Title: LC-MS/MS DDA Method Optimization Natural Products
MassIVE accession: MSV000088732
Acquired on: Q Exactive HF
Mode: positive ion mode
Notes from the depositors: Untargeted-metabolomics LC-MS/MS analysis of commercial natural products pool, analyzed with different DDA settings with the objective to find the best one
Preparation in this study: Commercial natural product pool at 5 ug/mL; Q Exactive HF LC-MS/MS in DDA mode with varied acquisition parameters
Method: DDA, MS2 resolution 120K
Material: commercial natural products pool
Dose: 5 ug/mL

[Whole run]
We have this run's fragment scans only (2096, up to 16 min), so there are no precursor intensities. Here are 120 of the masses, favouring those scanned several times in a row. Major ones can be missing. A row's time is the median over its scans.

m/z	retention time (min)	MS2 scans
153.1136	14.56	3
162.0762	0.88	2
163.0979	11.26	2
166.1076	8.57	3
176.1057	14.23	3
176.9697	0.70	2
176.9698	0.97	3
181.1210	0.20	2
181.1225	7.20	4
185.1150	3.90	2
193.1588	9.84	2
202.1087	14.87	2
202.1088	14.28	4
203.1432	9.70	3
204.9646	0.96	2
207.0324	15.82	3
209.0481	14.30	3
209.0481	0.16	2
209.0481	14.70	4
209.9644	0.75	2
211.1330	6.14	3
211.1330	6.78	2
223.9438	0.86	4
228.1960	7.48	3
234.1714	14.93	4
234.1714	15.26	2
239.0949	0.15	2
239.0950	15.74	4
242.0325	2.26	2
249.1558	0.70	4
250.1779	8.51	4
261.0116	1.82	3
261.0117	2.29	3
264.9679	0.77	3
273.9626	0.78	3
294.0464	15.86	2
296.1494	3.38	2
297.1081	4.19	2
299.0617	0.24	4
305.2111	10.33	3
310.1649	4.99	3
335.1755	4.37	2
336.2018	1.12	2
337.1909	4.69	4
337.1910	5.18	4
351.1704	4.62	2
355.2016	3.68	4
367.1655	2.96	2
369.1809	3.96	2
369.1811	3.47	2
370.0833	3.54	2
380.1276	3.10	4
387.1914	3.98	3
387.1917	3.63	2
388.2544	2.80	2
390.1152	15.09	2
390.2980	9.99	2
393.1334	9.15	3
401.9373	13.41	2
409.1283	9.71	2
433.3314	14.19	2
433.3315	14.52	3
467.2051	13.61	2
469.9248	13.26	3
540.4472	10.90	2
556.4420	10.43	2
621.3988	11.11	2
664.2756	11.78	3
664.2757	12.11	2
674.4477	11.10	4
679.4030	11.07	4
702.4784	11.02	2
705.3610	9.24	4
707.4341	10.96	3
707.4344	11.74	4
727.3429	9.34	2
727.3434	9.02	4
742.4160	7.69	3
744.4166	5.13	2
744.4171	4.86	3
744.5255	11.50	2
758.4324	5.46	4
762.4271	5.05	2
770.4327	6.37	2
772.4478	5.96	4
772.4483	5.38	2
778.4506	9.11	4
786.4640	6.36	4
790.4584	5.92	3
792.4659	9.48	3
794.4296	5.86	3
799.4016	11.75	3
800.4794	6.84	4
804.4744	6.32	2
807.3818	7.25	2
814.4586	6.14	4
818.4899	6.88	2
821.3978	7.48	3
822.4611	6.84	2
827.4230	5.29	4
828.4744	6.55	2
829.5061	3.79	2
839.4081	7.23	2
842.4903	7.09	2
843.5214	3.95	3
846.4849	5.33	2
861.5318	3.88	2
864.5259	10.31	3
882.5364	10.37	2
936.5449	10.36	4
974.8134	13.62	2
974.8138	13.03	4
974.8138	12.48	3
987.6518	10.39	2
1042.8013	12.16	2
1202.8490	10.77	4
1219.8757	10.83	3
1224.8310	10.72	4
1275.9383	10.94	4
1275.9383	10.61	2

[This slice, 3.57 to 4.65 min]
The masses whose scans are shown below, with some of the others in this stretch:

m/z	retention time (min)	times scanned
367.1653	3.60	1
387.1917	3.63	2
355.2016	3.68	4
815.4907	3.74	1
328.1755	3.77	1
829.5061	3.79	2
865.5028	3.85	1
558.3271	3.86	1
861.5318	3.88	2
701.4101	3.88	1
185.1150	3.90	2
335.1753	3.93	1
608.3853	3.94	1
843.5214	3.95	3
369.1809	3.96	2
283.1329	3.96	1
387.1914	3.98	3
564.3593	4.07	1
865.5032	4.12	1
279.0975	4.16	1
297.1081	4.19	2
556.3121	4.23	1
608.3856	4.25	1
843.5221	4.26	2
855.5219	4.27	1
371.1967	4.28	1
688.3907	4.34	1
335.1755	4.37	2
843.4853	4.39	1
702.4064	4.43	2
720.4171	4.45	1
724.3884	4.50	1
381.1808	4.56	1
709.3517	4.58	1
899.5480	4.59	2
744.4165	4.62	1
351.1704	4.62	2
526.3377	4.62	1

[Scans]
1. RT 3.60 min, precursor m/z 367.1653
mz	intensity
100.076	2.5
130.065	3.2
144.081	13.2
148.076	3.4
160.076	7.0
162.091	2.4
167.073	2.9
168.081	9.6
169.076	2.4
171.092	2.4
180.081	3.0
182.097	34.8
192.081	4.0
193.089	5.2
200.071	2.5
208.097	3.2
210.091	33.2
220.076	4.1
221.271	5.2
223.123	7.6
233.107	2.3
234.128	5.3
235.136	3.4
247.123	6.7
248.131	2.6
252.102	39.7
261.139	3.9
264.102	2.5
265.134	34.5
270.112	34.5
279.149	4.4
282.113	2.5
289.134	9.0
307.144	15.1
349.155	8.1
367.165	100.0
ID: Ion C21H23N2O4+, likely [M+H]+ of C21H22N2O4; structure open.
Assigned peaks:
  367.165 precursor
  349.155 C21H21N2O3+ loss of H2O
  307.144 C19H19N2O2+ loss of C2H4O2
  289.134 C19H17N2O+ loss of C2H6O3
  282.113 C17H16NO3+ loss of C4H7NO
  279.149 C18H19N2O+ loss of C3H4O3
  270.112 C16H16NO3+ loss of C5H7NO
  265.134 C17H17N2O+
  264.102 C17H14NO2+
  261.139 C18H17N2+
  252.102 C16H14NO2+
  247.123 C17H15N2+
  234.128 C17H16N+
  233.107 C16H13N2+
  223.123 C15H15N2+
  220.076 C15H10NO+
  210.091 C14H12NO+
  208.097 C11H14NO3+
  200.071 C12H10NO2+
  193.089 C14H11N+•
  192.081 C14H10N+
  182.097 C13H12N+
  180.081 C13H10N+
  171.092 C11H11N2+
  169.076 C11H9N2+
  168.081 C12H10N+
  162.091 C10H12NO+
  160.076 C10H10NO+
  148.076 C9H10NO+
  144.081 C10H10N+
  130.065 C9H8N+
  100.076 C5H10NO+

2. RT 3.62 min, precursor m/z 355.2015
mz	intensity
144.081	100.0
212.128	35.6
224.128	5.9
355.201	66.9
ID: Putatively Yohimbine (C21H26N2O3, [M+H]+): COC(=O)C1C(O)CCC2CN3CCc4c([nH]c5ccccc45)C3CC21. Belongs to Alkaloids and derivatives / Yohimbine alkaloids.
Assigned peaks:
  355.201 precursor
  224.128 C12H18NO3+
  212.128 C11H18NO3+
  144.081 C10H10N+

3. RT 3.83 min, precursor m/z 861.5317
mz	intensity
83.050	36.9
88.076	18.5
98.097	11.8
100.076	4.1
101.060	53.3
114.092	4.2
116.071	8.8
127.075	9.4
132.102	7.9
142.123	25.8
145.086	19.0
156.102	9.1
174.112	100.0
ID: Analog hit: Spiramycin | COC1C(O)CC(=O)OC(C)CC=CC=CC(OC2CCC(N(C)C)C(C)O2)C(C)CC(CC=O)C1OC1OC(C)C(OC2CC(C)(O)C(O)C(C)O2)C(N(C)C)C1O | [M+H]+ | delta +18.0106 | +H2O. That gives C43H77N2O15+. Most simply water added: a hydrated form, or a less dehydrated ion of the same compound, position undetermined. The link is tentative.
Assigned peaks:
  174.112 C8H16NO3+
  156.102 C8H14NO2+
  145.086 C7H13O3+
  142.123 C8H16NO+
  132.102 C6H14NO2+
  127.075 C7H11O2+
  116.071 C5H10NO2+
  114.092 C6H12NO+
  101.060 C5H9O2+
  100.076 C5H10NO+
  98.097 C6H12N+
  88.076 C4H10NO+
  83.050 C5H7O+

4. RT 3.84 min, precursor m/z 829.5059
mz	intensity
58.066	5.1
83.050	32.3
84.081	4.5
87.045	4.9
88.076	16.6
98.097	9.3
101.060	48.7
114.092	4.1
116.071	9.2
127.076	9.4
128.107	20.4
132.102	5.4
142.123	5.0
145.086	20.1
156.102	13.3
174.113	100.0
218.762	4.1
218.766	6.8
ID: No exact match. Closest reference: Spiramycin, COC1C(O)CC(=O)OC(C)CC=CC=CC(OC2CCC(N(C)C)C(C)O2)C(C)CC(CC=O)C1OC1OC(C)C(OC2CC(C)(O)C(O)C(C)O2)C(N(C)C)C1O ([M+H]+ 843.5213), shifted by -14.0157 (-CH2). Ion C42H73N2O14+, neutral C42H72N2O14. Most simply one CH2 fewer (demethylated form or lower homolog), position undetermined. Treat the relationship as a lead only.
Assigned peaks:
  174.113 C8H16NO3+
  156.102 C8H14NO2+
  145.086 C7H13O3+
  142.123 C8H16NO+
  132.102 C6H14NO2+
  128.107 C7H14NO+
  127.076 C7H11O2+
  116.071 C5H10NO2+
  114.092 C6H12NO+
  101.060 C5H9O2+
  98.097 C6H12N+
  88.076 C4H10NO+
  87.045 C4H7O2+
  84.081 C5H10N+
  83.050 C5H7O+
  58.066 C3H8N+

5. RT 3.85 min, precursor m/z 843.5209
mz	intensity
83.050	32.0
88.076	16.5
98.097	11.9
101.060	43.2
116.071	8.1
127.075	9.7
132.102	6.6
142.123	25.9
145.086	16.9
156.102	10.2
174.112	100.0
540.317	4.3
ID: Putatively Spiramycin (C43H74N2O14, [M+H]+): COC1C(O)CC(=O)OC(C)CC=CC=CC(OC2CCC(N(C)C)C(C)O2)C(C)CC(CC=O)C1OC1OC(C)C(OC2CC(C)(O)C(O)C(C)O2)C(N(C)C)C1O. (Organic oxygen compounds > Organooxygen compounds).
Assigned peaks:
  540.317 C28H46NO9+
  174.112 C8H16NO3+
  156.102 C8H14NO2+
  145.086 C7H13O3+
  142.123 C8H16NO+
  132.102 C6H14NO2+
  127.075 C7H11O2+
  116.071 C5H10NO2+
  101.060 C5H9O2+
  98.097 C6H12N+
  88.076 C4H10NO+
  83.050 C5H7O+

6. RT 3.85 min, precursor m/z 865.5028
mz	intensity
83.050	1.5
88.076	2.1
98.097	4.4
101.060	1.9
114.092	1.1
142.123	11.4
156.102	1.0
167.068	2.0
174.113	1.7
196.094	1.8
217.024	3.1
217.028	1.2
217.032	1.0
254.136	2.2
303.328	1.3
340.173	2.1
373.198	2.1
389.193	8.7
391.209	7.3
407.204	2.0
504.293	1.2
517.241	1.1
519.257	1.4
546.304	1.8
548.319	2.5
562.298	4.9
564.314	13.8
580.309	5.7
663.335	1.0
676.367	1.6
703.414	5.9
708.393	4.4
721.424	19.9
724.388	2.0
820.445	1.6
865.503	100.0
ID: Tentative: Spiramycin (C43H74N2O14, [M+Na]+), COC1C(O)CC(=O)OC(C)CC=CC=CC(OC2CCC(N(C)C)C(C)O2)C(C)CC(CC=O)C1OC1OC(C)C(OC2CC(C)(O)C(O)C(C)O2)C(N(C)C)C1O, or a close isomer. Class: Organooxygen compounds.
Assigned peaks:
  865.503 precursor
  820.445 C41H67NNaO14+ loss of C2H7N
  721.424 C36H62N2NaO11+
  708.393 C35H59NNaO12+
  703.414 C36H60N2NaO10+
  580.309 C28H47NNaO10+
  564.314 C28H47NNaO9+
  562.298 C28H45NNaO9+
  548.319 C28H47NNaO8+
  254.136 C11H21NNaO4+
  174.113 C8H16NO3+
  142.123 C8H16NO+
  114.092 C6H12NO+
  101.060 C5H9O2+
  98.097 C6H12N+
  88.076 C4H10NO+
  83.050 C5H7O+

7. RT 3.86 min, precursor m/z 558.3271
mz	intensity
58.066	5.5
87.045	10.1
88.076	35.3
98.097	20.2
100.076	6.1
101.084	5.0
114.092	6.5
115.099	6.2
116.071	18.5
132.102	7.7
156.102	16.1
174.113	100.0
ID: Composition C28H48NO10+; not identified further. Likely class: Organooxygen compounds.
Assigned peaks:
  174.113 C8H16NO3+
  156.102 C8H14NO2+
  132.102 C6H14NO2+
  116.071 C5H10NO2+
  114.092 C6H12NO+
  100.076 C5H10NO+
  98.097 C6H12N+
  88.076 C4H10NO+
  87.045 C4H7O2+
  58.066 C3H8N+

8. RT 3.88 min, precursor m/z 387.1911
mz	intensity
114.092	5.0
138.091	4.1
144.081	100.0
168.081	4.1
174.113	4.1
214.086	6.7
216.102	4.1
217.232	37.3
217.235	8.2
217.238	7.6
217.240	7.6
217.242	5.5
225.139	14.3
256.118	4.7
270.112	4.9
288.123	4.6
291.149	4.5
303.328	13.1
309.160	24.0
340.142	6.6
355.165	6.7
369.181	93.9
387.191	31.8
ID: Ion C21H27N2O5+, likely [M+H]+ of C21H26N2O5; structure open.
Assigned peaks:
  387.191 precursor
  369.181 C21H25N2O4+ loss of H2O
  355.165 C20H23N2O4+ loss of CH4O
  309.160 C19H21N2O2+ loss of C2H6O3
  291.149 C19H19N2O+
  288.123 C16H18NO4+ loss of C5H9NO
  270.112 C16H16NO3+
  256.118 C12H18NO5+
  225.139 C15H17N2+
  216.102 C13H14NO2+
  214.086 C13H12NO2+
  174.113 C8H16NO3+
  168.081 C12H10N+
  144.081 C10H10N+
  138.091 C8H12NO+
  114.092 C6H12NO+

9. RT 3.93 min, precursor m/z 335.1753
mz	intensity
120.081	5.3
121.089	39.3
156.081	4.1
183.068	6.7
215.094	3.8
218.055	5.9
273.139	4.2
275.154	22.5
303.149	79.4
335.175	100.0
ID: Composition C21H23N2O2+; not identified further.
Chance of each structure for C21H22N2O2 [M+H]+:
  C=CC12C=CCN3CCC4(C(=C(C(=O)OC)C1)Nc1ccccc14)C32, p=0.14
  none of these, p=0.86
Assigned peaks:
  335.175 precursor
  303.149 C20H19N2O+ loss of CH4O
  275.154 C19H19N2+ loss of C2H4O2
  273.139 C19H17N2+ loss of C2H6O2
  156.081 C11H10N+
  121.089 C8H11N+•
  120.081 C8H10N+

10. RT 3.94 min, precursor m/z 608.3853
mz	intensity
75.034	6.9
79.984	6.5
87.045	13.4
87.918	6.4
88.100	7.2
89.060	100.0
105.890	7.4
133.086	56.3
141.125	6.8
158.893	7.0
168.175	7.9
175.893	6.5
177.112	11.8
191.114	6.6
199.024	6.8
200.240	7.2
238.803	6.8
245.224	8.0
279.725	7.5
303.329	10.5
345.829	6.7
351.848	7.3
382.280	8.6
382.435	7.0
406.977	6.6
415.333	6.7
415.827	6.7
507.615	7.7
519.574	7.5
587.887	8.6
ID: Likely HO-PEG13-OH, OCCOCCOCCOCCOCCOCCOCCOCCOCCOCCOCCOCCOCCO (C26H54O14, [M+NH4]+). Likely class: Organooxygen compounds.
Chance of each structure for C26H54O14 [M+NH4]+:
  HO-PEG13-OH, OCCOCCOCCOCCOCCOCCOCCOCCOCCOCCOCCOCCOCCO, p=0.85
  none of these, p=0.15
Assigned peaks:
  382.280 C18H40NO7+
  199.024 C8H7O6+
  177.112 C8H17O4+
  168.175 C11H22N+
  133.086 C6H13O3+
  89.060 C4H9O2+
  87.045 C4H7O2+

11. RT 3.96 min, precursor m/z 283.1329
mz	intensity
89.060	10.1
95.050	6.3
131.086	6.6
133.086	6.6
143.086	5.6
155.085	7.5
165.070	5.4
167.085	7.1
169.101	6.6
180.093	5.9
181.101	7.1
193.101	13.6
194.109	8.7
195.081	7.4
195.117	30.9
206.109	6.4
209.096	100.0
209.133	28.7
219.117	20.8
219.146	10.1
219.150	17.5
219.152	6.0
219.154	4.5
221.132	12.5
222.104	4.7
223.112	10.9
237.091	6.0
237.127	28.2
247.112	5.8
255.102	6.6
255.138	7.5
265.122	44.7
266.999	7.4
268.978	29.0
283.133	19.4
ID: Composition C18H19O3+; not identified further.
Chance of each structure for C18H18O3 [M+H]+:
  C=C1C2OC(=O)C3c4c(C)cccc4C4CCC1(O)CC243, p=0.10
  Cc1ccc2c3c1C1OC4C5OC(=O)C(CC2)(C4C)C3C15 (in silico), p=0.04
  none of these, p=0.86
Assigned peaks:
  283.133 precursor
  265.122 C18H17O2+ loss of H2O
  255.138 C17H19O2+ loss of CO
  255.102 C16H15O3+ loss of C2H4
  247.112 C18H15O+ loss of 2 H2O
  237.127 C17H17O+ loss of CH2O2
  237.091 C16H13O2+ loss of C2H6O
  223.112 C16H15O+ loss of C2H4O2
  221.132 C17H17+ loss of CH2O3
  219.117 C17H15+ loss of CH2O2 + H2O
  209.133 C16H17+ loss of C2H2O3
  209.096 C15H13O+ loss of C3H6O2
  195.117 C15H15+ loss of C3H4O3
  195.081 C14H11O+ loss of C4H8O2
  193.101 C15H13+ loss of C3H6O3
  181.101 C14H13+
  169.101 C13H13+
  167.085 C13H11+
  165.070 C13H9+
  155.085 C12H11+
  143.086 C11H11+
  131.086 C10H11+
  95.050 C6H7O+

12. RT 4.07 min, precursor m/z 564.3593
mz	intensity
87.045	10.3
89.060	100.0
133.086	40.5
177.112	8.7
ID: Level 3: C24H50O13 | [M+NH4]+ | dodecaethylene glycol or isomer | OCCOCCOCCOCCOCCOCCOCCOCCOCCOCCOCCOCCO. Compound class: Organooxygen compounds.
Assigned peaks:
  177.112 C8H17O4+
  133.086 C6H13O3+
  89.060 C4H9O2+
  87.045 C4H7O2+

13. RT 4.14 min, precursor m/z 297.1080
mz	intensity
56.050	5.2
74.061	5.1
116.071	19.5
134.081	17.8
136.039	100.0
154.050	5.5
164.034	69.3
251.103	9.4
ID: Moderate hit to methyl 2-[(3-formamido-2-hydroxybenzoyl)amino]-3-hydroxybutanoate, c1(C(=O)NC(C(=O)OC)C(C)O)cccc(NC=O)c1O; C13H16N2O6 as [M+H]+. The formula is firmer than the structure. Class: Benzenoids > Benzene and substituted derivatives.
Assigned peaks:
  251.103 C12H15N2O4+ loss of CH2O2
  164.034 C8H6NO3+
  154.050 C7H8NO3+
  136.039 C7H6NO2+
  134.081 C5H12NO3+
  116.071 C5H10NO2+
  74.061 C3H8NO+

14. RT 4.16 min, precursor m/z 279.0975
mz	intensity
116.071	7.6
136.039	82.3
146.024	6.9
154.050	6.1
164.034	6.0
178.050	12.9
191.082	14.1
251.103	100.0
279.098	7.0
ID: Composition C13H15N2O5+; not identified further.
Chance of each structure:
  COC(=O)C(NC(=O)c1cccc(NC=O)c1O)C(C)O as [M+H-H2O]+, p=0.17
  COC(=O)C1N=C(c2cccc(NC=O)c2O)OC1C as [M+H]+ (in silico), p=0.05
  CC1COC(=O)C1NC(=O)c1cccc(NC=O)c1O as [M+H]+ (in silico), p=0.03
  none of these, p=0.75
Assigned peaks:
  279.098 precursor
  251.103 C12H15N2O4+ loss of CO
  191.082 C10H11N2O2+ loss of C3H4O3
  178.050 C9H8NO3+
  164.034 C8H6NO3+
  154.050 C7H8NO3+
  136.039 C7H6NO2+
  116.071 C5H10NO2+

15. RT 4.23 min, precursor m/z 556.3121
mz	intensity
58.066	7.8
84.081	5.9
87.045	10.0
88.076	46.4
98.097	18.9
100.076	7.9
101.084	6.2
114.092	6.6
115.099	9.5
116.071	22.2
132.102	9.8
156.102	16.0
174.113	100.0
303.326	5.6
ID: Ion C28H46NO10+, likely [M+H]+ of C28H45NO10; structure open. Likely class: Organooxygen compounds.
Chance of each structure for C28H45NO10 [M+H]+:
  COC1C(O)CC(=O)OC(C)CC=CC=CC(=O)C(C)CC(CC=O)C1OC1OC(C)C(O)C(N(C)C)C1O (in silico), p=0.09
  COC1C(O)CC(=O)OC(C)CC(=O)C=CC=CC(C)CC(CC=O)C1OC1OC(C)C(O)C(N(C)C)C1O, p=0.04
  none of these, p=0.87
Assigned peaks:
  174.113 C8H16NO3+
  156.102 C8H14NO2+
  132.102 C6H14NO2+
  116.071 C5H10NO2+
  114.092 C6H12NO+
  100.076 C5H10NO+
  98.097 C6H12N+
  88.076 C4H10NO+
  87.045 C4H7O2+
  84.081 C5H10N+
  58.066 C3H8N+

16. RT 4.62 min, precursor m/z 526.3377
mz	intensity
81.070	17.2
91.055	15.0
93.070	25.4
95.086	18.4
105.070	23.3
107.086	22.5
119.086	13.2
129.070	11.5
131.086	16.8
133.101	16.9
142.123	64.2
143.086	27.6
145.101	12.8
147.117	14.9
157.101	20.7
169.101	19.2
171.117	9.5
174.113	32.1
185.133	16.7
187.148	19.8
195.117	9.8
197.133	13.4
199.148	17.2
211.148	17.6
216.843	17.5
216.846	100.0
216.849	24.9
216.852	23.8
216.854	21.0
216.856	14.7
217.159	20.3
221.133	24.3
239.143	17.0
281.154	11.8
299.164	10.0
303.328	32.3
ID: Best ion formula, uncertain: C28H48NO8+.
Assigned peaks:
  281.154 C19H21O2+
  239.143 C17H19O+
  221.133 C17H17+
  217.159 C15H21O+
  211.148 C16H19+
  199.148 C15H19+
  197.133 C15H17+
  195.117 C15H15+
  187.148 C14H19+
  185.133 C14H17+
  174.113 C8H16NO3+
  171.117 C13H15+
  169.101 C13H13+
  157.101 C12H13+
  147.117 C11H15+
  145.101 C11H13+
  143.086 C11H11+
  142.123 C8H16NO+
  133.101 C10H13+
  131.086 C10H11+
  129.070 C10H9+
  119.086 C9H11+
  107.086 C8H11+
  105.070 C8H9+
  95.086 C7H11+
  93.070 C7H9+
  91.055 C7H7+
  81.070 C6H9+

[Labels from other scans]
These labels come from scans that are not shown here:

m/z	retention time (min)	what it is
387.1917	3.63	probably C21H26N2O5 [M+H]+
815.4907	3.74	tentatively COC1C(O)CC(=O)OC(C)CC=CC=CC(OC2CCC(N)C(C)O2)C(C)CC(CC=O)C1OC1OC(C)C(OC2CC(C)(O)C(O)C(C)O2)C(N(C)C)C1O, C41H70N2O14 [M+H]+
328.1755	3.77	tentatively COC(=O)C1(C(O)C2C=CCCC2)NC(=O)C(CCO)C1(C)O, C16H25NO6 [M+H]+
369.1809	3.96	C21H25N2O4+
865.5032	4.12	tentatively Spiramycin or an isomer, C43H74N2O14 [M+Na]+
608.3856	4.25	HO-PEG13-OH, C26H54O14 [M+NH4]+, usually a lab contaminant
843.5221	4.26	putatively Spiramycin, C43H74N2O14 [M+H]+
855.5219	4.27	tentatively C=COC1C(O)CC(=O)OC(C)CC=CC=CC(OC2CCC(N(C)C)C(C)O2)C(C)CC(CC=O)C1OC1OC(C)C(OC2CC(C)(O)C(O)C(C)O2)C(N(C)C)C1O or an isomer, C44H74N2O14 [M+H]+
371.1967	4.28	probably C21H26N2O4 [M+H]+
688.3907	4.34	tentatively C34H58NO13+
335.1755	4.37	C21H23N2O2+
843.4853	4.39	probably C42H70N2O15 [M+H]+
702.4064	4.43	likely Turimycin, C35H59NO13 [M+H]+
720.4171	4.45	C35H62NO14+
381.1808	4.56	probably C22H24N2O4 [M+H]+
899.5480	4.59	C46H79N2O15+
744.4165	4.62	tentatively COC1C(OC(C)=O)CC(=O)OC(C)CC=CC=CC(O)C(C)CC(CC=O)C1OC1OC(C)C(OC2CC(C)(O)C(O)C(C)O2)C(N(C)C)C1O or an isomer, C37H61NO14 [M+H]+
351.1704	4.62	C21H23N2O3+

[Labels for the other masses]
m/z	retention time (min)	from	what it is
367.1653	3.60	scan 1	probably C21H22N2O4 [M+H]+
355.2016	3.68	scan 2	putatively Yohimbine, C21H26N2O3 [M+H]+
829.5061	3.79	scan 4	probably C42H72N2O14 [M+H]+
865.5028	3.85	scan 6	tentatively Spiramycin or an isomer, C43H74N2O14 [M+Na]+
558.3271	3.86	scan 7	C28H48NO10+
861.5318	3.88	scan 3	C43H77N2O15+
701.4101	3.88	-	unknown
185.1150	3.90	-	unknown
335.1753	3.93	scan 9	C21H23N2O2+
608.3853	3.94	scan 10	likely HO-PEG13-OH, C26H54O14 [M+NH4]+, usually a lab contaminant
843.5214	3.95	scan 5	putatively Spiramycin, C43H74N2O14 [M+H]+
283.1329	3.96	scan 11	C18H19O3+
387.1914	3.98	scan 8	probably C21H26N2O5 [M+H]+
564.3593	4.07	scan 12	tentatively dodecaethylene glycol or an isomer, C24H50O13 [M+NH4]+, usually a lab contaminant
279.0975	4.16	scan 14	C13H15N2O5+
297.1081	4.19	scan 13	tentatively methyl 2-[(3-formamido-2-hydroxybenzoyl)amino]-3-hydroxybutanoate or an isomer, C13H16N2O6 [M+H]+
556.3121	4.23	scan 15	probably C28H45NO10 [M+H]+
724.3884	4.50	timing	probably [M+Na]+ of the molecule that gives 702.4064 (likely Turimycin)
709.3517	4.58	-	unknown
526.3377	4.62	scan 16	tentatively C28H48NO8+

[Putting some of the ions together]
- At 4.43 min, 2 masses probably come from one molecule, likely Turimycin (C35H59NO13): 702.4064 [M+H]+ and 724.3884 [M+Na]+.